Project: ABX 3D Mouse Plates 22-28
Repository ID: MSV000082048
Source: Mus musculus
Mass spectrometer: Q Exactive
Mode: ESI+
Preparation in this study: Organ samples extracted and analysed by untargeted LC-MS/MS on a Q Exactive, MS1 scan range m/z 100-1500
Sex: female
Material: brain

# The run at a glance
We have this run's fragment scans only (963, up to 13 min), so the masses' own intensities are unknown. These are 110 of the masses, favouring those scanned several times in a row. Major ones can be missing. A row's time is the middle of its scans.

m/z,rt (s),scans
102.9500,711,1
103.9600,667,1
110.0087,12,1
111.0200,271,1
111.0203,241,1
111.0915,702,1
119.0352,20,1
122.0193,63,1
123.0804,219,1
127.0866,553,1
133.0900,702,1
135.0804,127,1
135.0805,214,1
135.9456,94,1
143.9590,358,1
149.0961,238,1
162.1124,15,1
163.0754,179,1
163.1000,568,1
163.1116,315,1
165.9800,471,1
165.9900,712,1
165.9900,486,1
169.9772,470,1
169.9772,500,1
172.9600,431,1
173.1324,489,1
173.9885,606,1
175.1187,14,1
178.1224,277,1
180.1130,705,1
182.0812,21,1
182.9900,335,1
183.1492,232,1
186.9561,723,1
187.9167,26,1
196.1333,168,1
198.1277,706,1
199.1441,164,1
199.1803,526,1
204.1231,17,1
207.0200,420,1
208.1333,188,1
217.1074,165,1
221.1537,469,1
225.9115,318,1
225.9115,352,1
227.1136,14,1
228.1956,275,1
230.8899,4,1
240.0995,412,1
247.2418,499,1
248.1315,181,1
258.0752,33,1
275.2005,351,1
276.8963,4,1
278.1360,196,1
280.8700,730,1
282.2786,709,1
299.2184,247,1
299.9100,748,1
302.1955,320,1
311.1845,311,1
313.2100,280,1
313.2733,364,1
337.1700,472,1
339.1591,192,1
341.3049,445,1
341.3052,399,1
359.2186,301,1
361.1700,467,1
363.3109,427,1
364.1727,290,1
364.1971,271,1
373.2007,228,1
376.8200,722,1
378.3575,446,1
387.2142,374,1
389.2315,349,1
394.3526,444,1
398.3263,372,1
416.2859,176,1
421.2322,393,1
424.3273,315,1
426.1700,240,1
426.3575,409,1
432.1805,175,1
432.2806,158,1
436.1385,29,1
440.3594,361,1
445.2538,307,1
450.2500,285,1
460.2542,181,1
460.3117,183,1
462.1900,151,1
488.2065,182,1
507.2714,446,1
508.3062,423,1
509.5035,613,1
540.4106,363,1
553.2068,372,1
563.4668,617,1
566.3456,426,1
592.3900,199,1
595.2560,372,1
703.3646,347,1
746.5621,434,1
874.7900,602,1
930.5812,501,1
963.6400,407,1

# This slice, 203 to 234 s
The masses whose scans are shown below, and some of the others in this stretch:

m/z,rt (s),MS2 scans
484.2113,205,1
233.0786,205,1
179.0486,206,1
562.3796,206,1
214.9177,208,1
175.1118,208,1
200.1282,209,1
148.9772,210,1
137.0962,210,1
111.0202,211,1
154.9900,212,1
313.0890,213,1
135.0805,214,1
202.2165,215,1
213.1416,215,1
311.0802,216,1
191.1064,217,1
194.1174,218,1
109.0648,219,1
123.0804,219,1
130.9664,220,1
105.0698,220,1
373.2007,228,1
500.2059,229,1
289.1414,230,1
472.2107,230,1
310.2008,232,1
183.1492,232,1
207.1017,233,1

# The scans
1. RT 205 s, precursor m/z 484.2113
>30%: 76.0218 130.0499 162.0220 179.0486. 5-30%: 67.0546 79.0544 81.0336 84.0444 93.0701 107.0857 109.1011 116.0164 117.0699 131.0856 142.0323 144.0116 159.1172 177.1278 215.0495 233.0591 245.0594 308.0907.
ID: C22H33N3O7S, [M+H]+: *NC(CCC(=O)NC(CS)C(=O)NCC(=O)O)C(=O)O with * = one 12:3 acyl chain or an isomer (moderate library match).
Peak formulas, by exact mass:
  67.0546: C5H7+
  76.0218: C2H6NS+
  79.0544: C6H7+
  81.0336: C5H5O+
  84.0444: C4H6NO+
  93.0701: C7H9+
  107.0857: C8H11+
  109.1011: C8H13+
  116.0164: C4H6NOS+
  117.0699: C9H9+
  130.0499: C5H8NO3+
  131.0856: C10H11+
  142.0323: C6H8NOS+
  144.0116: C5H6NO2S+
  159.1172: C12H15+
  162.0220: C5H8NO3S+
  308.0907: C10H18N3O6S+

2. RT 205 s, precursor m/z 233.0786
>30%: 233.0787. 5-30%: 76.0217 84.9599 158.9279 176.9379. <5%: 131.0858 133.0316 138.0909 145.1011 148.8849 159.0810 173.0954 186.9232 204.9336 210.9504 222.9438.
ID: Likely inorganic or metal-containing ion. This scan alone may not settle the call. Confidence 0.78.

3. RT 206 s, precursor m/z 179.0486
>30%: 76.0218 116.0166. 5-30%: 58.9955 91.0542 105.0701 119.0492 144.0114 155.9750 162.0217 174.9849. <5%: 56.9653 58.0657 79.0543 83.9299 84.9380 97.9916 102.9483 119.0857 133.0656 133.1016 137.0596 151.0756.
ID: C5H11N2O3S+; most likely C5H10N2O3S as [M+H]+. No structure assigned. Confidence 0.88.
Possible structures for C5H10N2O3S [M+H]+ (probability):
  Cys-gly, NC(CS)C(=O)NCC(=O)O, p=0.25
  formamidomethyl (2R)-2-amino-3-sulfanylpropanoate, NC(CS)C(=O)OCNC=O, p=0.04
  something else, p=0.71
Peak formulas, by exact mass:
  58.9955: C2H3S+
  76.0218: C2H6NS+
  116.0166: C4H6NOS+ (loss of CH5NO2)
  144.0114: C5H6NO2S+ (loss of H2O + NH3)
  162.0217: C5H8NO3S+ (loss of NH3)

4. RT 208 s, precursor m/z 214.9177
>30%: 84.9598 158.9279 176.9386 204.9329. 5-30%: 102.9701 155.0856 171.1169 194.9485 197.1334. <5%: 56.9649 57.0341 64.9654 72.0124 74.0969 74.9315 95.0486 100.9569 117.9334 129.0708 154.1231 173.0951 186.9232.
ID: Likely inorganic or metal-containing ion. Confidence 0.80.

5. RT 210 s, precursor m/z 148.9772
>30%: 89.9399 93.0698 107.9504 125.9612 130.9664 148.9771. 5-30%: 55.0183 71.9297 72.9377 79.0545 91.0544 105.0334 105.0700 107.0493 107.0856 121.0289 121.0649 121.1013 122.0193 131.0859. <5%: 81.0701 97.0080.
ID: Reads as iron adduct ion (FeC2H7NO3+). Confidence 0.97.

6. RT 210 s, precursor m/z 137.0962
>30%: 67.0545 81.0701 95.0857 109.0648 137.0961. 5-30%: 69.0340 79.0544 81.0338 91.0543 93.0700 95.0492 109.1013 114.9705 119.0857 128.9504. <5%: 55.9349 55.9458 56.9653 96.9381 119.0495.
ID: Composition C9H13O+; not identified further. Confidence 1.00.
Peak formulas, by exact mass:
  67.0545: C5H7+ (loss of C4H6O)
  69.0340: C4H5O+ (loss of C5H8)
  79.0544: C6H7+ (loss of C3H6O)
  81.0338: C5H5O+ (loss of C4H8)
  81.0701: C6H9+ (loss of C3H4O)
  91.0543: C7H7+ (loss of C2H6O)
  93.0700: C7H9+ (loss of C2H4O)
  95.0492: C6H7O+ (loss of C3H6)
  95.0857: C7H11+ (loss of C2H2O)
  109.0648: C7H9O+ (loss of C2H4)
  109.1013: C8H13+ (loss of CO)
  119.0857: C9H11+ (loss of H2O)
  137.0961: C9H13O+ (precursor)

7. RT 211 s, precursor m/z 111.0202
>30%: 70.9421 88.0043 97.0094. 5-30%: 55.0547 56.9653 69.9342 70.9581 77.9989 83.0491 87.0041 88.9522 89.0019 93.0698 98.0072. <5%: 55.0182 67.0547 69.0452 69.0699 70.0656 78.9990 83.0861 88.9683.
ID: Formula: undetermined. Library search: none.

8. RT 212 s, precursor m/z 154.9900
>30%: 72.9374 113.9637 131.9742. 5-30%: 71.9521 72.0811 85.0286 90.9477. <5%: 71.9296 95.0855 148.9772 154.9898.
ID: Likely inorganic or metal-containing ion. Confidence 0.80.

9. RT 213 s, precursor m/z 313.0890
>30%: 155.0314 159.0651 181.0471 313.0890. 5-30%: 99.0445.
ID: C12H18NaO8+; most likely C12H18O8 as [M+Na]+. No structure assigned. Confidence 0.99.
Possible structures for C12H18O8 [M+Na]+ (probability):
  COC(=O)CCC(=O)OCCOC(=O)CCC(=O)OC, p=0.17
  2-(2-acetyloxypropanoyloxy)ethyl 2-acetyloxypropanoate, CC(=O)OC(C)C(=O)OCCOC(=O)C(C)OC(C)=O, p=0.11
  2,3-diacetyloxypropyl 2-acetyloxypropanoate, CC(=O)OCC(COC(=O)C(C)OC(C)=O)OC(C)=O, p=0.10
  2-(3-acetyloxypropanoyloxy)ethyl 3-acetyloxypropanoate, CC(=O)OCCC(=O)OCCOC(=O)CCOC(C)=O, p=0.09
  something else, p=0.53
Peak formulas, by exact mass:
  99.0445: C5H7O2+
  155.0314: C5H8NaO4+
  159.0651: C7H11O4+
  181.0471: C7H10NaO4+
  313.0890: C12H18NaO8+ (precursor)

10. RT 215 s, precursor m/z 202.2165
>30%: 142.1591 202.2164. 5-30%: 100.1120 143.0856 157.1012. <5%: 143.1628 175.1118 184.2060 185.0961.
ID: C12H28NO+; most likely C12H27NO as [M+H]+. No structure assigned. Confidence 0.96.
Possible structures for C12H27NO [M+H]+ (probability):
  4-(dibutylamino)butan-2-ol, CCCCN(CCCC)CCC(C)O (in silico), p=0.12
  something else, p=0.88
Peak formulas, by exact mass:
  100.1120: C6H14N+
  142.1591: C9H20N+ (loss of C3H8O)
  184.2060: C12H26N+ (loss of H2O)
  202.2164: C12H28NO+ (precursor)

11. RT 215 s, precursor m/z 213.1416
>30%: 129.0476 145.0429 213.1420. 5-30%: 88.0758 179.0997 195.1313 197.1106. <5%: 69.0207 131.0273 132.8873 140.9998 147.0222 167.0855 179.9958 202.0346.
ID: Mass differences fit H2O to 195.1313. Formula: undetermined. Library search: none.

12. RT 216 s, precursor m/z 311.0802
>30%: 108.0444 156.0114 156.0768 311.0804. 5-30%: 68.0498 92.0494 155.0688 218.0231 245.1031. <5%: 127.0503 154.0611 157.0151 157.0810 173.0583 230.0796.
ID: [M+H]+ of Sulfadimethoxine (C12H14N4O4S); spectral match. COc1cc(NS(=O)(=O)c2ccc(N)cc2)nc(OC)n1 The spectrum does not separate it from Sulfadoxine (COc1ncnc(NS(=O)(=O)c2ccc(N)cc2)c1OC).
Peak formulas, by exact mass:
  92.0494: C6H6N+
  108.0444: C6H6NO+
  127.0503: C5H7N2O2+
  154.0611: C6H8N3O2+
  156.0114: C6H6NO2S+
  156.0768: C6H10N3O2+
  218.0231: C6H8N3O4S+ (loss of C6H7N)
  245.1031: C12H13N4O2+ (loss of H2O2S)
  311.0804: C12H15N4O4S+ (precursor)

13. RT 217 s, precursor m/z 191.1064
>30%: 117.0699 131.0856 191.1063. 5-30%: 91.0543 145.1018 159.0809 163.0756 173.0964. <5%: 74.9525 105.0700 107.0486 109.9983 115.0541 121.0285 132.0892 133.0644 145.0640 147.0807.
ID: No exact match. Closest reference: Methyl jasmonate, CCC=CCC1C(=O)CCC1CC(=O)OC ([M+H-H2O]+ 207.1380), shifted by -16.0313 (-CH4). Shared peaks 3, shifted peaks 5. That gives C12H15O2+. The scaffold is a hypothesis.
Peak formulas, by exact mass:
  91.0543: C7H7+
  105.0700: C8H9+ (loss of C4H6O2)
  115.0541: C9H7+ (loss of C3H8O2)
  117.0699: C9H9+ (loss of C3H6O2)
  131.0856: C10H11+ (loss of C2H4O2)
  133.0644: C9H9O+ (loss of C3H6O)
  159.0809: C11H11O+ (loss of CH4O)
  173.0964: C12H13O+ (loss of H2O)
  191.1063: C12H15O2+ (precursor)

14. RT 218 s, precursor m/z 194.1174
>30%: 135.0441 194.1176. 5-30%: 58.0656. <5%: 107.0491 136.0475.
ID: Tentatively (4-carboxyphenyl)methyl-trimethylazanium, C[N+](C)(C)Cc1ccc(C(=O)O)cc1 (C11H16NO2, [M]+). Confidence 0.58.
Possible structures for C11H16NO2 [M]+ (probability):
  (4-carboxyphenyl)methyl-trimethylazanium, C[N+](C)(C)Cc1ccc(C(=O)O)cc1, p=0.58
  (3-carboxyphenyl)methyl-trimethylazanium, C[N+](C)(C)Cc1cccc(C(=O)O)c1, p=0.06
  something else, p=0.36
Peak formulas, by exact mass:
  58.0656: C3H8N+
  107.0491: C7H7O+ (loss of C4H9NO)
  135.0441: C8H7O2+ (loss of C3H9N)
  194.1176: C11H16NO2+ (precursor)

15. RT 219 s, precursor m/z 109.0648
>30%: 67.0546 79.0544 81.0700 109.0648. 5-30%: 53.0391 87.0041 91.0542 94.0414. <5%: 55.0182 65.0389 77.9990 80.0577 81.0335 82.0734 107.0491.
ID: Composition C7H9O+; not identified further. Confidence 1.00.
Possible structures for C7H8O [M+H]+ (probability):
  Benzyl alcohol, OCc1ccccc1, p=0.07
  2-propenylfuran, CC=Cc1ccco1, p=0.04
  something else, p=0.89
Peak formulas, by exact mass:
  53.0391: C4H5+ (loss of C3H4O)
  65.0389: C5H5+ (loss of C2H4O)
  67.0546: C5H7+ (loss of C2H2O)
  79.0544: C6H7+ (loss of CH2O)
  81.0700: C6H9+ (loss of CO)
  91.0542: C7H7+ (loss of H2O)
  109.0648: C7H9O+ (precursor)

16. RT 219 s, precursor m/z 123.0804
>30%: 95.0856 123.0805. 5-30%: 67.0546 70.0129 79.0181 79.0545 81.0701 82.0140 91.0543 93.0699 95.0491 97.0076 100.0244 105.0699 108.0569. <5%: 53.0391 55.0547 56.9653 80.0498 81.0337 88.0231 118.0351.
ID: Composition C8H11O+; not identified further. Confidence 1.00.
Peak formulas, by exact mass:
  53.0391: C4H5+ (loss of C4H6O)
  55.0547: C4H7+ (loss of C4H4O)
  67.0546: C5H7+ (loss of C3H4O)
  79.0181: C5H3O+ (loss of C3H8)
  79.0545: C6H7+ (loss of C2H4O)
  81.0337: C5H5O+ (loss of C3H6)
  81.0701: C6H9+ (loss of C2H2O)
  91.0543: C7H7+ (loss of CH4O)
  93.0699: C7H9+ (loss of CH2O)
  95.0491: C6H7O+ (loss of C2H4)
  95.0856: C7H11+ (loss of CO)
  105.0699: C8H9+ (loss of H2O)
  108.0569: C7H8O+•
  123.0805: C8H11O+ (precursor)

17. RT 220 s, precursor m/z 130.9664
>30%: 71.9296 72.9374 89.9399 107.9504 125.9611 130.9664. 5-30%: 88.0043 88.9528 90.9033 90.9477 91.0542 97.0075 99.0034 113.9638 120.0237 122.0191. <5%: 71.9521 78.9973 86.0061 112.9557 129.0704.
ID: Reads as iron adduct ion (FeC2H5NO2+). Confidence 0.97.

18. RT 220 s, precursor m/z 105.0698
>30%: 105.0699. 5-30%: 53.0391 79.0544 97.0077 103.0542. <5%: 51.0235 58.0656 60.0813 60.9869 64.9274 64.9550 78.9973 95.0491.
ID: Composition C8H9+; not identified further. Confidence 1.00.
Peak formulas, by exact mass:
  53.0391: C4H5+ (loss of C4H4)
  79.0544: C6H7+ (loss of C2H2)
  105.0699: C8H9+ (precursor)

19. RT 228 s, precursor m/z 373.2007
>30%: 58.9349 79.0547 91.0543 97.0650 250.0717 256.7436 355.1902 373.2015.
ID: C22H29O5+; most likely C22H28O5 as [M+H]+. No structure assigned. Confidence 0.70.
Possible structures for C22H28O5 [M+H]+ (probability):
  Dihydrocostatolide, CCCc1cc(=O)oc2c3c(c4c(c12)OC(C)(C)CC4)OC(C)C(C)C3O, p=0.29
  CC1CCC2C(CCc3ccccc3)C(=O)OC3OC4(C)CCC1C32OO4, p=0.11
  something else, p=0.60
Peak formulas, by exact mass:
  79.0547: C6H7+
  91.0543: C7H7+
  97.0650: C6H9O+
  355.1902: C22H27O4+ (loss of H2O)
  373.2015: C22H29O5+ (precursor)

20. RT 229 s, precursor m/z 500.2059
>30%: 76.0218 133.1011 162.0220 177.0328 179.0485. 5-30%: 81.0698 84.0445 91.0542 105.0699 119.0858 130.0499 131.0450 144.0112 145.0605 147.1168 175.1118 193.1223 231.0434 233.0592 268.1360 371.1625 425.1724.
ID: Ion formula probably C22H34N3O8S+. Confidence 0.56.
Possible structures for C22H33N3O8S [M+H]+ (probability):
  CCCC=CC=CC=CC(CC(=O)O)SCC(NC(=O)CCC(N)C(=O)O)C(=O)NCC(=O)O (in silico), p=0.11
  something else, p=0.89
Peak formulas, by exact mass:
  76.0218: C2H6NS+
  81.0698: C6H9+
  84.0445: C4H6NO+
  91.0542: C7H7+
  105.0699: C8H9+
  119.0858: C9H11+
  130.0499: C5H8NO3+
  131.0450: C4H7N2O3+
  133.1011: C10H13+
  144.0112: C5H6NO2S+
  145.0605: C5H9N2O3+
  147.1168: C11H15+
  162.0220: C5H8NO3S+
  175.1118: C12H15O+
  193.1223: C12H17O2+
  268.1360: C14H22NO2S+
  371.1625: C17H27N2O5S+
  425.1724: C20H29N2O6S+ (loss of C2H5NO2)

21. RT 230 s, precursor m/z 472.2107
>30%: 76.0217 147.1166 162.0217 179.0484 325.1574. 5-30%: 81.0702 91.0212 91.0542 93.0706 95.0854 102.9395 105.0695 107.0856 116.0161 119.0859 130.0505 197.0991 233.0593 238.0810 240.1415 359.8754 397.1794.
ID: C21H34N3O7S+; most likely C21H33N3O7S as [M+H]+. No structure assigned. Confidence 0.90.
Peak formulas, by exact mass:
  76.0217: C2H6NS+
  81.0702: C6H9+
  91.0212: C3H7OS+
  91.0542: C7H7+
  93.0706: C7H9+
  95.0854: C7H11+
  105.0695: C8H9+
  107.0856: C8H11+
  116.0161: C4H6NOS+
  119.0859: C9H11+
  130.0505: C5H8NO3+
  147.1166: C11H15+
  162.0217: C5H8NO3S+
  197.0991: C11H17OS+
  240.1415: C13H22NOS+
  325.1574: C16H25N2O3S+
  397.1794: C19H29N2O5S+ (loss of C2H5NO2)

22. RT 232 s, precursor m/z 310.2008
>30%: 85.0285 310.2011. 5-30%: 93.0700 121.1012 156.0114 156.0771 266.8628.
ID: Composition C17H28NO4+; not identified further. Confidence 0.94.
Peak formulas, by exact mass:
  85.0285: C4H5O2+
  93.0700: C7H9+
  121.1012: C9H13+
  310.2011: C17H28NO4+ (precursor)

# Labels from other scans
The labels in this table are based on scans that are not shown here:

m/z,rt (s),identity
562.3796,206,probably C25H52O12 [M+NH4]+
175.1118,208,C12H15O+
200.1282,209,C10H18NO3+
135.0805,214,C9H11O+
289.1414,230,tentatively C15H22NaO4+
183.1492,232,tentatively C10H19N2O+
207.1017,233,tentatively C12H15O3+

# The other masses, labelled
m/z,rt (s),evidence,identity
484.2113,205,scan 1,probably C22H33N3O7S [M+H]+
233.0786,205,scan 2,probably an inorganic or metal-containing ion
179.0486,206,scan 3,probably C5H10N2O3S [M+H]+
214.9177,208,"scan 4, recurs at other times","probably an inorganic or metal-containing ion (perhaps background, or a peak's tail)"
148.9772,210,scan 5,probably an iron adduct ion
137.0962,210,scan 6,C9H13O+
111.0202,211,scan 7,unlabelled
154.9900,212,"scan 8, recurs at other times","probably an inorganic or metal-containing ion (perhaps background, or a peak's tail)"
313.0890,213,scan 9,probably C12H18O8 [M+Na]+
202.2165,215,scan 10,probably C12H27NO [M+H]+
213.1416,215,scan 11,unlabelled
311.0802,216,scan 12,"putatively Sulfadimethoxine or an isomer, C12H14N4O4S [M+H]+, often an added standard"
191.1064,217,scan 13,C12H15O2+
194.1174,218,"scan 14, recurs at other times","tentatively (4-carboxyphenyl)methyl-trimethylazanium, C11H16NO2 [M]+, usually a lab contaminant (perhaps background, or a peak's tail)"
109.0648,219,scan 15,C7H9O+
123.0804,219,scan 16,C8H11O+
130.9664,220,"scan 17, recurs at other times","probably an iron adduct ion (perhaps background, or a peak's tail)"
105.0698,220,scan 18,C8H9+
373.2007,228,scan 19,probably C22H28O5 [M+H]+
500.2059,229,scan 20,tentatively C22H34N3O8S+
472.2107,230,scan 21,probably C21H33N3O7S [M+H]+
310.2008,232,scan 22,C17H28NO4+